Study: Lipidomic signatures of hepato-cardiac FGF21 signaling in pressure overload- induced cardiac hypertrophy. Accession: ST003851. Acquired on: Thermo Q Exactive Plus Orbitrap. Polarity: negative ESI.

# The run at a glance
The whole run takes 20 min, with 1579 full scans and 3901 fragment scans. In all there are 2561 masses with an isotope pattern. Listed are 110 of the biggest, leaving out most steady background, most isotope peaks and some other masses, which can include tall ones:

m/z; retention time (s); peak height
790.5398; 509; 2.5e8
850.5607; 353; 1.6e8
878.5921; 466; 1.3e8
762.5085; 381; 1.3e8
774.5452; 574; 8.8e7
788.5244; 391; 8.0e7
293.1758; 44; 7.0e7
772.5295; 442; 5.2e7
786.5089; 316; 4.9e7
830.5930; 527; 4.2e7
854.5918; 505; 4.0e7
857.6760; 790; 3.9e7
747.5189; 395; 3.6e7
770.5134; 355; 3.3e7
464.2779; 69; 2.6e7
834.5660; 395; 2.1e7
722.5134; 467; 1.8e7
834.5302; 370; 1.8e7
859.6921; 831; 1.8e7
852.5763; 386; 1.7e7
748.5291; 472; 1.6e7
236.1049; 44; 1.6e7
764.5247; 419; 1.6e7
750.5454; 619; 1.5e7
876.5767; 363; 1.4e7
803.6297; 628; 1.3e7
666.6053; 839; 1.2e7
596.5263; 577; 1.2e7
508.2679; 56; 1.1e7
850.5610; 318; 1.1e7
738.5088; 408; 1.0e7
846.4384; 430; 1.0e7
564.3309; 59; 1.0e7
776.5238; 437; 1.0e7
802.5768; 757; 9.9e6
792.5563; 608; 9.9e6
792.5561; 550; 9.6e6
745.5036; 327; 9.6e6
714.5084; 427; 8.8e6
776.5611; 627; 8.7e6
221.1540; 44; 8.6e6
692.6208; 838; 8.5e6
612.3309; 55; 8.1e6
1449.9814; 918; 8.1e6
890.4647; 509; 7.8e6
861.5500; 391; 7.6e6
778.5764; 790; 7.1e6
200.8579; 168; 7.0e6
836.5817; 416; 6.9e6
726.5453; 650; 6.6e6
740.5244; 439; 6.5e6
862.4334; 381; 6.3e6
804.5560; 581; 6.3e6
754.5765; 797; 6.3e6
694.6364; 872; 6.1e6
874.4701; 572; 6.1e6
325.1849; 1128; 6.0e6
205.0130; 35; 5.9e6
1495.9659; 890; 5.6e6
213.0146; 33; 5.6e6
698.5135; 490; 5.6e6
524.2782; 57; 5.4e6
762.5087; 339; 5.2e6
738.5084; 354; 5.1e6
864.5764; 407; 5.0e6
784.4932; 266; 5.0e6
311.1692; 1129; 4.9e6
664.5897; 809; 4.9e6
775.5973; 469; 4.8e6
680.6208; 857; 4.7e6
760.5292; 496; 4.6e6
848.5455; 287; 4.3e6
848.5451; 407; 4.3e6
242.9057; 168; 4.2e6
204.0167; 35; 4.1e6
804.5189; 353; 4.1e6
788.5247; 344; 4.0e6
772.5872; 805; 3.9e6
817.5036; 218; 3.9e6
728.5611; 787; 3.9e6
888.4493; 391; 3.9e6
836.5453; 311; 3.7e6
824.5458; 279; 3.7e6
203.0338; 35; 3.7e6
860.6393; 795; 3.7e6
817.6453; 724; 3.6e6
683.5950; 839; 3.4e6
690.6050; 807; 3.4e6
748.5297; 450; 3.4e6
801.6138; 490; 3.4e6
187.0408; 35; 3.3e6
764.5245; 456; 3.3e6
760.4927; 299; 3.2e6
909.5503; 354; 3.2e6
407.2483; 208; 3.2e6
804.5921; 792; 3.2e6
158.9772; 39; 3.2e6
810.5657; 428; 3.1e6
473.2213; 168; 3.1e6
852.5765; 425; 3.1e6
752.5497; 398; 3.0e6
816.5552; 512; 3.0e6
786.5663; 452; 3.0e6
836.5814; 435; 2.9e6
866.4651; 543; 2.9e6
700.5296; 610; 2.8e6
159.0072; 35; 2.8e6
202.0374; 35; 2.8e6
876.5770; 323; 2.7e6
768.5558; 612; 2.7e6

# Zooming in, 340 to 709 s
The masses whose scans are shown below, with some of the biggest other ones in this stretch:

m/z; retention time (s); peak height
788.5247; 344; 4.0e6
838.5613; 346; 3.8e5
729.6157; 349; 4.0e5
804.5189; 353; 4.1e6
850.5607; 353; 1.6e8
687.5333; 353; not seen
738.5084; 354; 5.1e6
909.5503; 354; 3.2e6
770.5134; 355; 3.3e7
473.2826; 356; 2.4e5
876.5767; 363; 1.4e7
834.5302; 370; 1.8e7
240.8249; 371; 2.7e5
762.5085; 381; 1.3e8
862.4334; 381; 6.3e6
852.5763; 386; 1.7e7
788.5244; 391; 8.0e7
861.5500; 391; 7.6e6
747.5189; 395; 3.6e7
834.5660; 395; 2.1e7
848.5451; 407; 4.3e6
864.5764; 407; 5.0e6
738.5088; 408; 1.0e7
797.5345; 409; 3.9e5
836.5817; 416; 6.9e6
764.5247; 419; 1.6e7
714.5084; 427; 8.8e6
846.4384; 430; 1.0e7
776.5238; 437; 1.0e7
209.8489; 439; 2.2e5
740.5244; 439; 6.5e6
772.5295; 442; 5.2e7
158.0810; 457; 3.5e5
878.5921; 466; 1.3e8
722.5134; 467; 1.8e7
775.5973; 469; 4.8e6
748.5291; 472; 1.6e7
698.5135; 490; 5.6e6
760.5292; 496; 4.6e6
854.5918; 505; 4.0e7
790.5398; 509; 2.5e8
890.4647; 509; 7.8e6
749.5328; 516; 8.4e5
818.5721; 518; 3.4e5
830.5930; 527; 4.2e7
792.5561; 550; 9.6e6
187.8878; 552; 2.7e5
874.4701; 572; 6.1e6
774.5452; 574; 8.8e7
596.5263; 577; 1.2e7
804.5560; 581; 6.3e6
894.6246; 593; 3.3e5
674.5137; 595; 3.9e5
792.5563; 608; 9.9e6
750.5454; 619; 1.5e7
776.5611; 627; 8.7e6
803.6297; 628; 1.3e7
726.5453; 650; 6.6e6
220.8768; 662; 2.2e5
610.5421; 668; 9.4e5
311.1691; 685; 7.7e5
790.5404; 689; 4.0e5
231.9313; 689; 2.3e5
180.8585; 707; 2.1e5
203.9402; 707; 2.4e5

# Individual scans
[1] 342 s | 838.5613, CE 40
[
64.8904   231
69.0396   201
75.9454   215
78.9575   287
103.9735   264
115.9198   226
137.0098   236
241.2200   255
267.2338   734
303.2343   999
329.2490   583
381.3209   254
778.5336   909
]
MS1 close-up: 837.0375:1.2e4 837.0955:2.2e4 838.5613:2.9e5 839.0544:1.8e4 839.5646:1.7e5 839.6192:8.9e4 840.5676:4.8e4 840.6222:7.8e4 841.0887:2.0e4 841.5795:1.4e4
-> Ion formula C46H81NO10P-; adduct and structure open. This scan alone may not settle the call.

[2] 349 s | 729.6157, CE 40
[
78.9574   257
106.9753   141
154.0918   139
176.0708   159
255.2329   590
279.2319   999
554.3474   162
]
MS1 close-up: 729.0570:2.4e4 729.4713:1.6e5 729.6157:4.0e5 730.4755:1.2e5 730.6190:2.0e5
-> Ranked ion formulas (unconfirmed): C43H86O6P- 0.33. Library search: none.

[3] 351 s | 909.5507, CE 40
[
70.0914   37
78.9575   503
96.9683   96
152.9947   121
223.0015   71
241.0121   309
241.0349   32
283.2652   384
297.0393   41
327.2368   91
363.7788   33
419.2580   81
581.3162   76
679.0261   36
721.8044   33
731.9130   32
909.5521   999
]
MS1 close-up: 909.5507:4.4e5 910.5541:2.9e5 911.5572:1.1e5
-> Ion formula C49H82O13P-; adduct and structure open. This scan alone may not settle the call.

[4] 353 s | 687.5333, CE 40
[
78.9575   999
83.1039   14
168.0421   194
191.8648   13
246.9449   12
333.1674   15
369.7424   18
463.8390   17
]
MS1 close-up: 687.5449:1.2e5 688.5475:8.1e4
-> Best ion formula, uncertain: C39H76O7P-. Some main peaks are unassigned, so the spectrum may be mixed.

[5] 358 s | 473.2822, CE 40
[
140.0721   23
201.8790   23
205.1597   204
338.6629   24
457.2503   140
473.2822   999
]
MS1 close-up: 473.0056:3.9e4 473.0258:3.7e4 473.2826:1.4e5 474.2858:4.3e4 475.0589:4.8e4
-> Ranked ion formulas (unconfirmed): C30H37N2O3- 0.26. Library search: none.

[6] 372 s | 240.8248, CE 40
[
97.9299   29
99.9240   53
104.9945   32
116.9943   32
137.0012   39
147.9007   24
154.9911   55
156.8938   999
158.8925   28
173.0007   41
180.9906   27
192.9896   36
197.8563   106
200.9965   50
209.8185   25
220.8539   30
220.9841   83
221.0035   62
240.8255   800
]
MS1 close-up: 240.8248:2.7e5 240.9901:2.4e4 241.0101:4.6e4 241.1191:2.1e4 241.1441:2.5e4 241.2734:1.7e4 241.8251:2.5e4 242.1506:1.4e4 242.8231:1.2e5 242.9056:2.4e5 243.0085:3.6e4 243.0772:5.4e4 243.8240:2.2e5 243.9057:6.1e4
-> Likely inorganic or metal-containing ion. Confidence 0.80.

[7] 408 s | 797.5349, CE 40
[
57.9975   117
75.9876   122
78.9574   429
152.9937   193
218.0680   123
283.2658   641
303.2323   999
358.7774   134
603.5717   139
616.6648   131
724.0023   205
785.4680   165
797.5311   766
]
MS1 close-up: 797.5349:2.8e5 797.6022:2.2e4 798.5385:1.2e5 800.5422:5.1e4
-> Ion formula C44H78O10P-; adduct and structure open. This scan alone may not settle the call.

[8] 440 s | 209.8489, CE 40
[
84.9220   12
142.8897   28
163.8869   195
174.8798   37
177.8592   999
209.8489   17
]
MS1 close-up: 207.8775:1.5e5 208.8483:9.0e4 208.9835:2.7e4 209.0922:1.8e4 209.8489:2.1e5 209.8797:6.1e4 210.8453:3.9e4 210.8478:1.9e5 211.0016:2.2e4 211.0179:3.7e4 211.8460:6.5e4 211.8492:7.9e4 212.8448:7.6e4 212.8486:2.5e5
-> Likely inorganic or metal-containing ion. Confidence 0.80.

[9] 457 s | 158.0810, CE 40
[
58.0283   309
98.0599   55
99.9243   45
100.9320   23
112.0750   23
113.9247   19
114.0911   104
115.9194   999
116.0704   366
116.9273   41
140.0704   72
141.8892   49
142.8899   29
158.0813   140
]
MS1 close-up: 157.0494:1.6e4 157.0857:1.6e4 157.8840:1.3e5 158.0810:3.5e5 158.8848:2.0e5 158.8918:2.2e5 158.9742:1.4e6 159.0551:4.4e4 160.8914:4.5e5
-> Losses from the precursor: C2H2O to 116.0704, CO2 to 114.0911. Formula: undetermined. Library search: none.

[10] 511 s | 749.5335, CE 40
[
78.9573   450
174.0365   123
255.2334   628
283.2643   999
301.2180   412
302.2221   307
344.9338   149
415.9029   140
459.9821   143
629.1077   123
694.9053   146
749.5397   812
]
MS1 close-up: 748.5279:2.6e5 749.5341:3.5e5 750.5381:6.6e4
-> Likely the lipid PE O-38:6 (C43H76NO7P, [M-H]-). What was isolated is the M+1 isotope of that ion. Confidence 0.90.

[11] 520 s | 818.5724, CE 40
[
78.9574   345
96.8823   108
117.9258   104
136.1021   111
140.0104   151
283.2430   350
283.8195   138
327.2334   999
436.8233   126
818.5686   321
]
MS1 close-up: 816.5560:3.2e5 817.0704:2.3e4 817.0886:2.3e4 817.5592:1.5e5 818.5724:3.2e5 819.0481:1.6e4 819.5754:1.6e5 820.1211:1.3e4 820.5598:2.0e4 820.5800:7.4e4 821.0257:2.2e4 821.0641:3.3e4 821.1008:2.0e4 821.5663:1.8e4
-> Ion C47H81NO8P-, likely [M-H]- of C47H82NO8P; structure open. Confidence 0.83. Likely class: Glycerophospholipids.
Peak formulas, by exact mass: m/z 140.0104 C6H4O4-• | m/z 283.2430 C21H31- | m/z 327.2334 C22H31O2- | m/z 818.5686 precursor

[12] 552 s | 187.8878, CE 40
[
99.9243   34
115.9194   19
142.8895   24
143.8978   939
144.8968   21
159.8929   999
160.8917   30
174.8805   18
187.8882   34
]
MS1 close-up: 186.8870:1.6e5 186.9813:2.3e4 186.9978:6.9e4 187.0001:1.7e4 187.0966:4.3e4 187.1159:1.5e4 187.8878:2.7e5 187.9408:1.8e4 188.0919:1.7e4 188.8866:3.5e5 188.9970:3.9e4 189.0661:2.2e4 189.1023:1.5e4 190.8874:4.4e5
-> Likely inorganic or metal-containing ion. Confidence 0.80.

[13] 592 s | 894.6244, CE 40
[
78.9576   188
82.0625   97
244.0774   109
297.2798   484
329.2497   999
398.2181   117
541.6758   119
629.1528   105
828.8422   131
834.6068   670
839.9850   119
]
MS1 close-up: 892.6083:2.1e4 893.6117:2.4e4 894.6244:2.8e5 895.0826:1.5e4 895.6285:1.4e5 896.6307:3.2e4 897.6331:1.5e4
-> Ion formula C50H89NO10P-; adduct and structure open.

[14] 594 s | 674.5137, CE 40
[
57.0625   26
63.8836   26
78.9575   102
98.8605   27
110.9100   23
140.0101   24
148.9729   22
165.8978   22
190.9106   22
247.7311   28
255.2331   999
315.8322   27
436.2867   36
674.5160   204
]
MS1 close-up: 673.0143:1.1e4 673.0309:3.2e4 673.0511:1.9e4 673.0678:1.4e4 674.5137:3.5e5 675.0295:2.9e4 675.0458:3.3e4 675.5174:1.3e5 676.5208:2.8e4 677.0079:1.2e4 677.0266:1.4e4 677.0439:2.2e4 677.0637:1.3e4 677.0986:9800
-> Ranked ion formulas (unconfirmed): C37H73NO7P- 0.75. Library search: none.

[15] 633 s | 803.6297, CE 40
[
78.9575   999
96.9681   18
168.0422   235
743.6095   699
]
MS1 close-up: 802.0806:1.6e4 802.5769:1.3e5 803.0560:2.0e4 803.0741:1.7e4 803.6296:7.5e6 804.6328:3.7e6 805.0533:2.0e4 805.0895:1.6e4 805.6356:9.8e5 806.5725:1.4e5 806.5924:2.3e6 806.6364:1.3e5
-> Ion formula C44H88N2O8P-; adduct and structure open. Some main peaks are unassigned, so the spectrum may be mixed.

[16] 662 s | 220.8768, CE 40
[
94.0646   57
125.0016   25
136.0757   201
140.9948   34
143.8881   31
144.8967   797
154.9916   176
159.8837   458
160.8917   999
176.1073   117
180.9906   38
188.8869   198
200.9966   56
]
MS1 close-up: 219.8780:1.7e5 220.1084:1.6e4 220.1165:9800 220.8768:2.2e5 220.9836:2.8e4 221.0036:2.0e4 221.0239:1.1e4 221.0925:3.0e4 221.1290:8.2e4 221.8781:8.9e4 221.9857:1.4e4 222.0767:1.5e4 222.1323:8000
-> Likely inorganic or metal-containing ion. Confidence 0.80.

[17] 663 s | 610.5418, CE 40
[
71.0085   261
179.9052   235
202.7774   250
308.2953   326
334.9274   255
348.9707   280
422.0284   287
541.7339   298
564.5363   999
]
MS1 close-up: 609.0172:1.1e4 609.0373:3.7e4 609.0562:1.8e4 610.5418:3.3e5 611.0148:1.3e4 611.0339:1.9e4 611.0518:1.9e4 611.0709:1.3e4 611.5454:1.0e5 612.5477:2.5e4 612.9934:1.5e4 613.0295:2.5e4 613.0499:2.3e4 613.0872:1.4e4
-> Best ion formula, uncertain: C37H72NO5-. Some main peaks are unassigned, so the spectrum may be mixed.

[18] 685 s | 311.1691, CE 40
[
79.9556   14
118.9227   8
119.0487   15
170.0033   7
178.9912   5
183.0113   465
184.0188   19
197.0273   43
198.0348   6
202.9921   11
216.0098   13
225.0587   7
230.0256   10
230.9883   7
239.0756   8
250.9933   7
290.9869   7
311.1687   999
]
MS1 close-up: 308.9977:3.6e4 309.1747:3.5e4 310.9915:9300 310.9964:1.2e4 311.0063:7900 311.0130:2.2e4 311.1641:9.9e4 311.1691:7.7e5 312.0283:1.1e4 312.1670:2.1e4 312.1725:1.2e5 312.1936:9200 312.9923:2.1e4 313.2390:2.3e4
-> Best ion formula, uncertain: C17H27O3S-. The call may need more than this one scan. Confidence 0.83.
Peak formulas, by exact mass: m/z 183.0113 C8H7O3S- | m/z 197.0273 C9H9O3S- | m/z 311.1687 precursor
Candidates for C17H28O3S [M-H]-, with the chance of each: 4-undecan-3-ylbenzenesulfonic acid, CCCCCCCCC(CC)c1ccc(S(=O)(=O)O)cc1 9% | 4-undecan-6-ylbenzenesulfonic acid, CCCCCC(CCCCC)c1ccc(S(=O)(=O)O)cc1 8% | C11-LAS, CCCCCCC(CCCC)c1ccc(S(=O)(=O)O)cc1 5% | 4-undecan-2-ylbenzenesulfonic acid, CCCCCCCCCC(C)c1ccc(S(=O)(=O)O)cc1 5% | other 73%

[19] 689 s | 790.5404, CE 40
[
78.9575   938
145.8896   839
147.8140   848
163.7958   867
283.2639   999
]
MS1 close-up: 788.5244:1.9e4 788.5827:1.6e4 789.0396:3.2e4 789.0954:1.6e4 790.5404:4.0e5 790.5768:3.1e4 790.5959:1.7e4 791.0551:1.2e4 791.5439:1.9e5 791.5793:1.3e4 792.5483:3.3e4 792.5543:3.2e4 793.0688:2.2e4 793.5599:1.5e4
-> Best ion formula, uncertain: C45H77NO8P-. Some main peaks are unassigned, so the spectrum may be mixed.

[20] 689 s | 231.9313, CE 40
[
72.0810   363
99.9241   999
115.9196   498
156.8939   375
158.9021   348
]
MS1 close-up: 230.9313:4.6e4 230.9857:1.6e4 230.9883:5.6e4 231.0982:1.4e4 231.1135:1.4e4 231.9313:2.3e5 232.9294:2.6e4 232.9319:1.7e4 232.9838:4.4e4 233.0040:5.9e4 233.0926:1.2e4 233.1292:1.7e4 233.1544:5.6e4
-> Likely inorganic or metal-containing ion. Confidence 0.65.

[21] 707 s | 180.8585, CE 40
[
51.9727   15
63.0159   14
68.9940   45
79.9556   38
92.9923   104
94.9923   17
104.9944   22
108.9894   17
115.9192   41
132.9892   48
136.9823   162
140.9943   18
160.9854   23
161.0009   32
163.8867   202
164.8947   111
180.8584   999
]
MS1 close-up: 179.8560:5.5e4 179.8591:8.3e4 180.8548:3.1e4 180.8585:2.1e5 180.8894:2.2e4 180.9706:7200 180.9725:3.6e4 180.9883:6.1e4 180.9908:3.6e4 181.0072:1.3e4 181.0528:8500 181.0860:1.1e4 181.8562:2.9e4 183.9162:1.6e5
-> Likely inorganic or metal-containing ion. This scan alone may not settle the call. Confidence 0.78. The spectrum may be mixed.

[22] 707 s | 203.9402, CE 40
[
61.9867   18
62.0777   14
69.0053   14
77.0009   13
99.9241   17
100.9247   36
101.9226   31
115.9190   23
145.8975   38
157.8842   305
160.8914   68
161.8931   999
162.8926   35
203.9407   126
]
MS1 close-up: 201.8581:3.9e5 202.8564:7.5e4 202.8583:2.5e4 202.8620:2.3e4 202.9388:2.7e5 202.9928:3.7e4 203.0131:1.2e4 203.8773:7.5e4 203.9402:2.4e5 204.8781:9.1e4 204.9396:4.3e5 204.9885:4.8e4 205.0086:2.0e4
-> Likely inorganic or metal-containing ion. Confidence 0.80.

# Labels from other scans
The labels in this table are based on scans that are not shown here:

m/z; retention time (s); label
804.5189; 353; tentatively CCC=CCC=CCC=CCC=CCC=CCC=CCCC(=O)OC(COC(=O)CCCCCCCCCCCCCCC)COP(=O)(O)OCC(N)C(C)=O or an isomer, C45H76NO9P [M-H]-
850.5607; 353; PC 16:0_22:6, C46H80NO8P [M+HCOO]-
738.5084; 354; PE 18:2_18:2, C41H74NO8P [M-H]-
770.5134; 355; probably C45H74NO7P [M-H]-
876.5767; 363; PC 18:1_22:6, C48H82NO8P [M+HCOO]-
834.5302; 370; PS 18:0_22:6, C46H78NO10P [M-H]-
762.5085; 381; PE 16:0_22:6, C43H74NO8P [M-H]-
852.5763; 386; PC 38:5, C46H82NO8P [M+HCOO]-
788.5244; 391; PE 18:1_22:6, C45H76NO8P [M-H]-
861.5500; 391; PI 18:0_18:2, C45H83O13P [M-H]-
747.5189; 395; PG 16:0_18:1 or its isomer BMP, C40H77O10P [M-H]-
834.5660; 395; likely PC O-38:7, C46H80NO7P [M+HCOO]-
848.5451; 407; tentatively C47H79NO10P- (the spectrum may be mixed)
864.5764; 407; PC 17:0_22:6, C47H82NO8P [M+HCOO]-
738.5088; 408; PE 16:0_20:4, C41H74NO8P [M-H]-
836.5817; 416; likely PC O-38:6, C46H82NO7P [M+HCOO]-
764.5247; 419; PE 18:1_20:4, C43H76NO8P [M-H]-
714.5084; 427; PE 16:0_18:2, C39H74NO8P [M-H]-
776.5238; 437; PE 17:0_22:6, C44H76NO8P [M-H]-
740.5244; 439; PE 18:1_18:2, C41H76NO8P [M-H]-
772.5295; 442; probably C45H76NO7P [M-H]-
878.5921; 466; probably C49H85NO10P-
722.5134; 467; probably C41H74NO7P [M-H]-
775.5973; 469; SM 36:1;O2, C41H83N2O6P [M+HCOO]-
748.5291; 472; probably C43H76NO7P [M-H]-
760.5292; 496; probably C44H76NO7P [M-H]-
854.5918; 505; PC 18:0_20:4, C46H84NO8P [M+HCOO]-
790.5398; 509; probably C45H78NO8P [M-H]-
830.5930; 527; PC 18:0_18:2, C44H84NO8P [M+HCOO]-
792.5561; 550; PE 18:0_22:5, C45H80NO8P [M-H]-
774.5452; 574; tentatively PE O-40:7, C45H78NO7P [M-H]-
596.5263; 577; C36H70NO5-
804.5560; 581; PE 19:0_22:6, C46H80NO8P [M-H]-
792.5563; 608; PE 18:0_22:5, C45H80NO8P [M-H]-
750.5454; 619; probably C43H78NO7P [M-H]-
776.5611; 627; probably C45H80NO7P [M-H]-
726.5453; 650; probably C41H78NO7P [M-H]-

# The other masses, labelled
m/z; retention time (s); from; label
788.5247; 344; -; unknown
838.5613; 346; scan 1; probably C46H81NO10P-
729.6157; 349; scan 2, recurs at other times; unknown (perhaps background, or a peak's tail)
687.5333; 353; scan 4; tentatively C39H76O7P- (the spectrum may be mixed) (not in the survey scan, so doubtful)
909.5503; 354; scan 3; probably C49H82O13P-
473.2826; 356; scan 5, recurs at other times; unknown (perhaps background, or a peak's tail)
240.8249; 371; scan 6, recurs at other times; probably an inorganic or metal-containing ion (perhaps background, or a peak's tail)
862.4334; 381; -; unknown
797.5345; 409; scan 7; probably C44H78O10P-
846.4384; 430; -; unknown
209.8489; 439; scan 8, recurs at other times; probably an inorganic or metal-containing ion (perhaps background, or a peak's tail)
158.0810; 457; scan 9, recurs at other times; unknown (perhaps background, or a peak's tail)
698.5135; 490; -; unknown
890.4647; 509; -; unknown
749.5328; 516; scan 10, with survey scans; probably an isotope peak of 748.5293
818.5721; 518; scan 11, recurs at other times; probably C47H82NO8P [M-H]- (perhaps background, or a peak's tail)
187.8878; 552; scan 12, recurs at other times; probably an inorganic or metal-containing ion (perhaps background, or a peak's tail)
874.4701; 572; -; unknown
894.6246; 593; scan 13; probably C50H89NO10P-
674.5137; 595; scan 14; unknown
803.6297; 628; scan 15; probably C44H88N2O8P- (the spectrum may be mixed)
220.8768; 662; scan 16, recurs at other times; probably an inorganic or metal-containing ion (perhaps background, or a peak's tail)
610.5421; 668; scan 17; tentatively C37H72NO5- (the spectrum may be mixed)
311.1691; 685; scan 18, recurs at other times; tentatively C17H27O3S- (perhaps background, or a peak's tail)
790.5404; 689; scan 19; tentatively C45H77NO8P- (the spectrum may be mixed)
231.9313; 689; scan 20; probably an inorganic or metal-containing ion
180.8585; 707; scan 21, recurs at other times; probably an inorganic or metal-containing ion (perhaps background, or a peak's tail)
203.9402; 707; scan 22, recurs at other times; probably an inorganic or metal-containing ion (perhaps background, or a peak's tail)